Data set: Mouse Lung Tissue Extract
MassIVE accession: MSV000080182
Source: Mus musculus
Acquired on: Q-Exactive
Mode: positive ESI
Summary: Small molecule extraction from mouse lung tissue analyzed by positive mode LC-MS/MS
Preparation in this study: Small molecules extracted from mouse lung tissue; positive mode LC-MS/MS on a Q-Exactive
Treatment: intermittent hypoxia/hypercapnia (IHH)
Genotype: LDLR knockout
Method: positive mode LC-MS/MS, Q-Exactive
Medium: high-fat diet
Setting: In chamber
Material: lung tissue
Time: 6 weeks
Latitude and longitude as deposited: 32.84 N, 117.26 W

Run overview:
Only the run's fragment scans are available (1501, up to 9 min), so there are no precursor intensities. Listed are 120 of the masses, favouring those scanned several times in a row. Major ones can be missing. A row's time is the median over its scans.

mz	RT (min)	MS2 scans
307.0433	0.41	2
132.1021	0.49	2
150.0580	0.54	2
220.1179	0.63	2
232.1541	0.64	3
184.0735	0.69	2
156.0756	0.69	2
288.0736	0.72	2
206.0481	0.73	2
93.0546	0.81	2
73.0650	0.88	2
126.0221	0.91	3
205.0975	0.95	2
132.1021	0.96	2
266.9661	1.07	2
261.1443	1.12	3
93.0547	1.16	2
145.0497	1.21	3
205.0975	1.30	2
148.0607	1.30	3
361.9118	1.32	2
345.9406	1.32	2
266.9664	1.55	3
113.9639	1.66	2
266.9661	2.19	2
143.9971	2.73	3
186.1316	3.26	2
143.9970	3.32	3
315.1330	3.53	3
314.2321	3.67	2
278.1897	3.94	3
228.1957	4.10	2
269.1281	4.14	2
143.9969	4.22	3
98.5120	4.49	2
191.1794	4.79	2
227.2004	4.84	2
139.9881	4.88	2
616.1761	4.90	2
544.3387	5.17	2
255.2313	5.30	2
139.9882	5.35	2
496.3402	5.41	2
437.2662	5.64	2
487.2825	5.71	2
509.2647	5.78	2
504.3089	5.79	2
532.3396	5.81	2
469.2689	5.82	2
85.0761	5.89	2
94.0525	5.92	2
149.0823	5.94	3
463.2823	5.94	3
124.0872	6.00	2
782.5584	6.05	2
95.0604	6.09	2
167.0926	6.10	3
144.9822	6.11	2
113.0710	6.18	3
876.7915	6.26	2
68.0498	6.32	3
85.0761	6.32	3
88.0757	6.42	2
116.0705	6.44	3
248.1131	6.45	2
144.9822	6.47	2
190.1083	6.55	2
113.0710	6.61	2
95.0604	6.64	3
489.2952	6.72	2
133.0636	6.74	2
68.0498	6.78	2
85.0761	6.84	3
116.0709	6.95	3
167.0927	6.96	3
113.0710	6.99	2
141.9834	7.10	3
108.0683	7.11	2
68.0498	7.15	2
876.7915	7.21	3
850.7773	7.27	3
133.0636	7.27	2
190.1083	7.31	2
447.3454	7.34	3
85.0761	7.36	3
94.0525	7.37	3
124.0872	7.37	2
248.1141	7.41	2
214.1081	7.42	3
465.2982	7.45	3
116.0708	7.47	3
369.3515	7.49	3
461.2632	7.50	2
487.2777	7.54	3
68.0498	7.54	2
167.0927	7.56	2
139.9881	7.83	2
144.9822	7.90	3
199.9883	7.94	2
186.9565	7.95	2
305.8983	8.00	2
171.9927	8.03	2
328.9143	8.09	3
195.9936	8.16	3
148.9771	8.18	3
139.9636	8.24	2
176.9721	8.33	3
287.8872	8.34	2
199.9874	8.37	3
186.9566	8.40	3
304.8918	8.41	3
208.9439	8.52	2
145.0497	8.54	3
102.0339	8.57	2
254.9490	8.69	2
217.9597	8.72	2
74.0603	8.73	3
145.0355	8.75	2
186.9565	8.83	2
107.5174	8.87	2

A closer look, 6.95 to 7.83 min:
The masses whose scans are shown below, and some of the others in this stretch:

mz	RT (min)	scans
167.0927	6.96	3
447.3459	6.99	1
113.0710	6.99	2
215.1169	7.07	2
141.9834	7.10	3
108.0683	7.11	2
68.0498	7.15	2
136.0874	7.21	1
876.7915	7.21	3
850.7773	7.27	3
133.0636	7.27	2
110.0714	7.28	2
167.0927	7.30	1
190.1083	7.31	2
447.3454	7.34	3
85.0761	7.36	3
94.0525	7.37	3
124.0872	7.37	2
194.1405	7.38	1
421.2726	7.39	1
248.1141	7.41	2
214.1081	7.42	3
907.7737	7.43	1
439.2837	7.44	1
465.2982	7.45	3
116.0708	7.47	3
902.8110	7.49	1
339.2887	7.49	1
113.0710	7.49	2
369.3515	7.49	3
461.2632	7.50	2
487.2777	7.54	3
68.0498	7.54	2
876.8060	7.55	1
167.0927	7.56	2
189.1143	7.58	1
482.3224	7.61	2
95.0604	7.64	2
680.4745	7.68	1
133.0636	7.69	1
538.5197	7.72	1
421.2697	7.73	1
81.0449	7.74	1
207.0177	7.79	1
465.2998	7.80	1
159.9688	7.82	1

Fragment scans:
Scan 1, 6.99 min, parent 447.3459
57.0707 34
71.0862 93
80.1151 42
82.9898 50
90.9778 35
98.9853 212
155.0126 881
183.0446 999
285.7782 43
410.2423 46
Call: Fragments with one fitting formula: 71.0862 C5H11+. Ranked ion formulas (unconfirmed): C28H47O4+ 0.71. Top candidate: [M+H]+ of C28H46O4. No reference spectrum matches.

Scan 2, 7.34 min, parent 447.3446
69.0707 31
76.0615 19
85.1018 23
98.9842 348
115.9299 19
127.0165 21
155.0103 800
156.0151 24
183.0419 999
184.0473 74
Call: Ranked ion formulas (unconfirmed): C26H48NaO4+ 0.11. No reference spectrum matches.

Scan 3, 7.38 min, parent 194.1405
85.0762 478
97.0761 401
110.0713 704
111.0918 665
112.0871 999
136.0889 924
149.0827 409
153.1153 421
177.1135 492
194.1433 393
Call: Ion formula C9H16N5+; adduct and structure open.
Peak formulas, by exact mass: 149.0827: C7H9N4+ (C2H7N lost) | 112.0871: C5H10N3+ (C4H6N2 lost) | 111.0918: C6H11N2+ (C3H5N3 lost) | 110.0713: C5H8N3+ (C4H8N2 lost) | 97.0761: C5H9N2+ (C4H7N3 lost) | 85.0762: C4H9N2+ (C5H7N3 lost)

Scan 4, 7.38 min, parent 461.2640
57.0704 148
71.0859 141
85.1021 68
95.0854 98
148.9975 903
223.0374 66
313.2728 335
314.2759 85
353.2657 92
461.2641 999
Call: Tentatively CCCCCCCCCCCCCCCC(=O)OCC(O)COP(=O)(O)OCC or a related isomer (C21H43O7P, [M+Na]+). Likely class: Glycerophospholipids.
Peak formulas, by exact mass: 461.2641: C21H43NaO7P+ precursor | 353.2657: C19H38NaO4+ (C2H5O3P lost) | 313.2728: C19H37O3+ (C2H6NaO4P lost) | 148.9975: C2H7NaO4P+ | 95.0854: C7H11+ | 85.1021: C6H13+ | 71.0859: C5H11+ | 57.0704: C4H9+

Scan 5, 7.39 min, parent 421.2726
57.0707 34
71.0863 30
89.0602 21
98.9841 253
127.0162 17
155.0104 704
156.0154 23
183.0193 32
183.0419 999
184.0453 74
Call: Ion formula probably C21H42O6P+.
Peak formulas, by exact mass: 183.0419: C5H12O5P+ | 155.0104: C3H8O5P+ | 98.9841: H4O4P+

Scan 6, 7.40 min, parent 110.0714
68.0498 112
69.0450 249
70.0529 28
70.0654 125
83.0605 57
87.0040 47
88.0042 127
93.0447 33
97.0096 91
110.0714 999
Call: Ion formula C5H8N3+; adduct and structure open.
Peak formulas, by exact mass: 110.0714: C5H8N3+ precursor | 93.0447: C5H5N2+ (NH3 lost) | 83.0605: C4H7N2+ (HCN lost) | 70.0654: C4H8N+ (CN2 lost) | 69.0450: C3H5N2+ (C2H3N lost) | 68.0498: C4H6N+ (CH2N2 lost)

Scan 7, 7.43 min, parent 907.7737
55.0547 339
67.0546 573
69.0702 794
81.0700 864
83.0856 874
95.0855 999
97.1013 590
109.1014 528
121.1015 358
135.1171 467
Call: Ion formula probably C57H104NaO6+.
Peak formulas, by exact mass: 135.1171: C10H15+ | 121.1015: C9H13+ | 109.1014: C8H13+ | 97.1013: C7H13+ | 95.0855: C7H11+ | 83.0856: C6H11+ | 81.0700: C6H9+ | 69.0702: C5H9+ | 67.0546: C5H7+ | 55.0547: C4H7+

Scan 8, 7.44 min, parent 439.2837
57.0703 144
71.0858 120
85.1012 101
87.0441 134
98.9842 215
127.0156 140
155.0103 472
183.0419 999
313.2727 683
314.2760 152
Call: Comes out with scan 4, and the two masses fit one molecule, C21H43O7P, as [M+Na]+ there and [M+H]+ here. The ion is then C21H44O7P+.
Peak formulas, by exact mass: 313.2727: C19H37O3+ (C2H7O4P lost) | 183.0419: C5H12O5P+ | 155.0103: C3H8O5P+ | 127.0156: C2H8O4P+ | 98.9842: H4O4P+ | 87.0441: C4H7O2+ | 85.1012: C6H13+ | 71.0858: C5H11+ | 57.0703: C4H9+
Chance of each structure for C21H43O7P [M+H]+: CCCCCCCCCCCCCCCC(=O)OCC(O)COP(=O)(O)OCC (0.62) | CCCCCCCCCCCCCCCC(=O)OCC(O)COP(=O)(OC)OC (0.07) | not listed (0.31)

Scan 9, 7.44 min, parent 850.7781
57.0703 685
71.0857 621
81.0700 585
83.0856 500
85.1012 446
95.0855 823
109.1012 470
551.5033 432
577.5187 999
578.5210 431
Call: Fragments with one fitting formula: 109.1012 C8H13+, 95.0855 C7H11+, 85.1012 C6H13+, 83.0856 C6H11+, 81.0700 C6H9+, 71.0857 C5H11+, 57.0703 C4H9+. No formula scored well. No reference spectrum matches.

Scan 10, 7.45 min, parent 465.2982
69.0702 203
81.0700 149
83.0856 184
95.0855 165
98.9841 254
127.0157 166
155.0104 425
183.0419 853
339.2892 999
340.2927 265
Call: Tentatively CCCCCCCCC=CCCCCCCCC(=O)OCC(O)COP(=O)(O)OCC or a related isomer (C23H45O7P, [M+H]+). Likely class: Glycerophospholipids.
Peak formulas, by exact mass: 339.2892: C21H39O3+ (C2H7O4P lost) | 183.0419: C5H12O5P+ | 155.0104: C3H8O5P+ | 127.0157: C2H8O4P+ | 98.9841: H4O4P+ | 95.0855: C7H11+ | 83.0856: C6H11+ | 81.0700: C6H9+ | 69.0702: C5H9+
Chance of each structure for C23H45O7P [M+H]+: CCCCCCCCC=CCCCCCCCC(=O)OCC(O)COP(=O)(O)OCC (0.32) | CCCCCCCCC=CCCCCCCCC(=O)OCC(O)COP(=O)(OC)OC (0.10) | not listed (0.58)

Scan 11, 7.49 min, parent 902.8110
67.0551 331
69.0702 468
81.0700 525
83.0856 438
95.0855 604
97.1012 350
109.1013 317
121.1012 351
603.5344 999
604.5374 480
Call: Likely formula C57H104O6 ([M+NH4]+, ion C57H108NO6+). Likely class: Glycerolipids.
Peak formulas, by exact mass: 603.5344: C39H71O4+ | 121.1012: C9H13+ | 109.1013: C8H13+ | 97.1012: C7H13+ | 95.0855: C7H11+ | 83.0856: C6H11+ | 81.0700: C6H9+ | 69.0702: C5H9+ | 67.0551: C5H7+

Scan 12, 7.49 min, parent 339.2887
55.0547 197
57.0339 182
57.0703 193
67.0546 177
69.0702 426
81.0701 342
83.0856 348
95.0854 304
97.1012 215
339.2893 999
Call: Ion formula C21H39O3+; adduct and structure open. Likely class: Glycerolipids.
Peak formulas, by exact mass: 339.2893: C21H39O3+ precursor | 97.1012: C7H13+ | 95.0854: C7H11+ | 83.0856: C6H11+ | 81.0701: C6H9+ | 69.0702: C5H9+ | 67.0546: C5H7+ | 57.0703: C4H9+ | 57.0339: C3H5O+ | 55.0547: C4H7+

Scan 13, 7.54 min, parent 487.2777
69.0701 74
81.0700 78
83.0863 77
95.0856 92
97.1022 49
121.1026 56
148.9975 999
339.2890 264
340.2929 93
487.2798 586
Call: Likely formula C23H45O7P ([M+Na]+, ion C23H45NaO7P+).
Peak formulas, by exact mass: 487.2798: C23H45NaO7P+ precursor | 148.9975: C2H7NaO4P+ | 97.1022: C7H13+ | 95.0856: C7H11+ | 83.0863: C6H11+ | 81.0700: C6H9+ | 69.0701: C5H9+
Chance of each structure for C23H45O7P [M+Na]+: CCCCCCCCC=CCCCCCCCC(=O)OCC(O)COP(=O)(O)OCC (0.44) | CCCCCCCCC=CCCCCCCCC(=O)OCC(O)COP(=O)(OC)OC (0.12) | CCCCCCCCC=CCCCCCCCC(=O)OC(CO)COP(=O)(O)OCC (in silico) (0.03) | not listed (0.41)

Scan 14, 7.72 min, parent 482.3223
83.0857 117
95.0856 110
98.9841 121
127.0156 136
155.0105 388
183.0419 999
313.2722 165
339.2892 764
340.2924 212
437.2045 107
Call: Appears at about the same time as scan 13, and the two masses fit one molecule, C23H45O7P, as [M+Na]+ there and [M+NH4]+ here. That would make the ion C23H49NO7P+.
Peak formulas, by exact mass: 339.2892: C21H39O3+ | 313.2722: C19H37O3+ (C4H12NO4P lost) | 183.0419: C5H12O5P+ | 155.0105: C3H8O5P+ | 127.0156: C2H8O4P+ | 98.9841: H4O4P+ | 95.0856: C7H11+ | 83.0857: C6H11+
Chance of each structure for C23H45O7P [M+NH4]+: CCCCCCCCC=CCCCCCCCC(=O)OCC(O)COP(=O)(O)OCC (0.45) | CCCCCCCCC=CCCCCCCCC(=O)OCC(O)COP(=O)(OC)OC (0.04) | not listed (0.51)

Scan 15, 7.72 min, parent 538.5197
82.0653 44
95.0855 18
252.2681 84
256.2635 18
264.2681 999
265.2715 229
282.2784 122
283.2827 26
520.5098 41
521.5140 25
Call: ceramide; Cer 18:1;O2/16:0; C34H67NO3; [M+H]+.
Peak formulas, by exact mass: 520.5098: C34H66NO2+ (H2O lost) | 282.2784: C18H36NO+ | 264.2681: C18H34N+ | 252.2681: C17H34N+ | 82.0653: C5H8N+

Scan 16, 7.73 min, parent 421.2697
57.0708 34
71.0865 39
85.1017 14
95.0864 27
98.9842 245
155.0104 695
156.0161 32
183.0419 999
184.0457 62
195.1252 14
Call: Ion formula probably C21H42O6P+.
Peak formulas, by exact mass: 183.0419: C5H12O5P+ | 155.0104: C3H8O5P+ | 98.9842: H4O4P+

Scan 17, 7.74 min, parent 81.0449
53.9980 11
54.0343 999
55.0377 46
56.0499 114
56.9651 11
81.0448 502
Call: Likely formula C4H4N2 ([M+H]+, ion C4H5N2+).
Peak formulas, by exact mass: 81.0448: C4H5N2+ precursor | 54.0343: C3H4N+ (HCN lost)
Chance of each structure for C4H4N2 [M+H]+: Pyrimidine, c1cncnc1 (0.05) | Pyrazine, c1cnccn1 (0.05) | Pyridazine, c1ccnnc1 (0.05) | not listed (0.85)

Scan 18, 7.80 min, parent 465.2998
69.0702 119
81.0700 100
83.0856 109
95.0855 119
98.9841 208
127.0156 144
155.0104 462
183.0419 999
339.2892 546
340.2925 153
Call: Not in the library, but it fragments like LPA 18:1 offset by +28.0313 = +C2H4. Likely C23H45O7P, observed as [M+H]+. The formula is firmer than the structure.
Peak formulas, by exact mass: 339.2892: C21H39O3+ (C2H7O4P lost) | 183.0419: C5H12O5P+ | 155.0104: C3H8O5P+ | 127.0156: C2H8O4P+ | 98.9841: H4O4P+ | 95.0855: C7H11+ | 83.0856: C6H11+ | 81.0700: C6H9+

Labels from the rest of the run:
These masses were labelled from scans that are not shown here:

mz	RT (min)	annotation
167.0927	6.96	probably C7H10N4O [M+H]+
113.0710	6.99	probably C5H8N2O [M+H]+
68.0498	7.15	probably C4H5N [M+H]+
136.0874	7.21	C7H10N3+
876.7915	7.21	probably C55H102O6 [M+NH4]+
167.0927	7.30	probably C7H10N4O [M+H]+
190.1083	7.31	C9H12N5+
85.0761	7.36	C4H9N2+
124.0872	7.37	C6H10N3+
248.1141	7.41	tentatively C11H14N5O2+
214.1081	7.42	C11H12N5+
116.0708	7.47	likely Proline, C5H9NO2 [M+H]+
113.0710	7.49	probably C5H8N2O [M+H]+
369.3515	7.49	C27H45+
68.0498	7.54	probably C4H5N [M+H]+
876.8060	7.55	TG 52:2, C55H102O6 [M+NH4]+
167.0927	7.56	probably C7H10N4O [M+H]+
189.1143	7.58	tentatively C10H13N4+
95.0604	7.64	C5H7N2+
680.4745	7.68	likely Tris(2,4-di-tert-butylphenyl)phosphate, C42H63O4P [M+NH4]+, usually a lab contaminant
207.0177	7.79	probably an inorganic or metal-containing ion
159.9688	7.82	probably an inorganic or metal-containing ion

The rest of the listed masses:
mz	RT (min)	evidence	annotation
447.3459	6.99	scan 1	not assigned
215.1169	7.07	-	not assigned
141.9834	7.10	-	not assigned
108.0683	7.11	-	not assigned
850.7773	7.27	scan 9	not assigned
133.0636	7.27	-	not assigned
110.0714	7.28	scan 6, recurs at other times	C5H8N3+ (perhaps background, or a peak's tail)
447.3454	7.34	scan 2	not assigned
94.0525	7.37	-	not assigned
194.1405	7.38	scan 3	C9H16N5+
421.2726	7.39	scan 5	tentatively C21H42O6P+
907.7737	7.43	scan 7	tentatively C57H104NaO6+
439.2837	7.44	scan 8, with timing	probably [M+H]+ of the molecule that gives 461.2632 (tentatively CCCCCCCCCCCCCCCC(=O)OCC(O)COP(=O)(O)OCC or an isomer)
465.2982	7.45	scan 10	tentatively CCCCCCCCC=CCCCCCCCC(=O)OCC(O)COP(=O)(O)OCC or an isomer, C23H45O7P [M+H]+
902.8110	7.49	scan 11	probably C57H104O6 [M+NH4]+
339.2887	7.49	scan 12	C21H39O3+
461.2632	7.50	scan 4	tentatively CCCCCCCCCCCCCCCC(=O)OCC(O)COP(=O)(O)OCC or an isomer, C21H43O7P [M+Na]+
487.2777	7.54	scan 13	probably C23H45O7P [M+Na]+
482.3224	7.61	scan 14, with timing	probably [M+NH4]+ of the molecule that gives 487.2777 (C23H45O7P)
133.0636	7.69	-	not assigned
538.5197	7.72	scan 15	Cer 18:1;O2/16:0, C34H67NO3 [M+H]+
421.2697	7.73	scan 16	tentatively C21H42O6P+
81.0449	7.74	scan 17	probably C4H4N2 [M+H]+
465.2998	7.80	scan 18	probably C23H45O7P [M+H]+

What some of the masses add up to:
- At 7.50 min, 2 masses probably come from one molecule, tentatively CCCCCCCCCCCCCCCC(=O)OCC(O)COP(=O)(O)OCC or an isomer (C21H43O7P): 461.2632 [M+Na]+ and 439.2837 [M+H]+.
- At 7.54 min, 2 masses probably come from one molecule, C23H45O7P: 487.2777 [M+Na]+ and 482.3224 [M+NH4]+.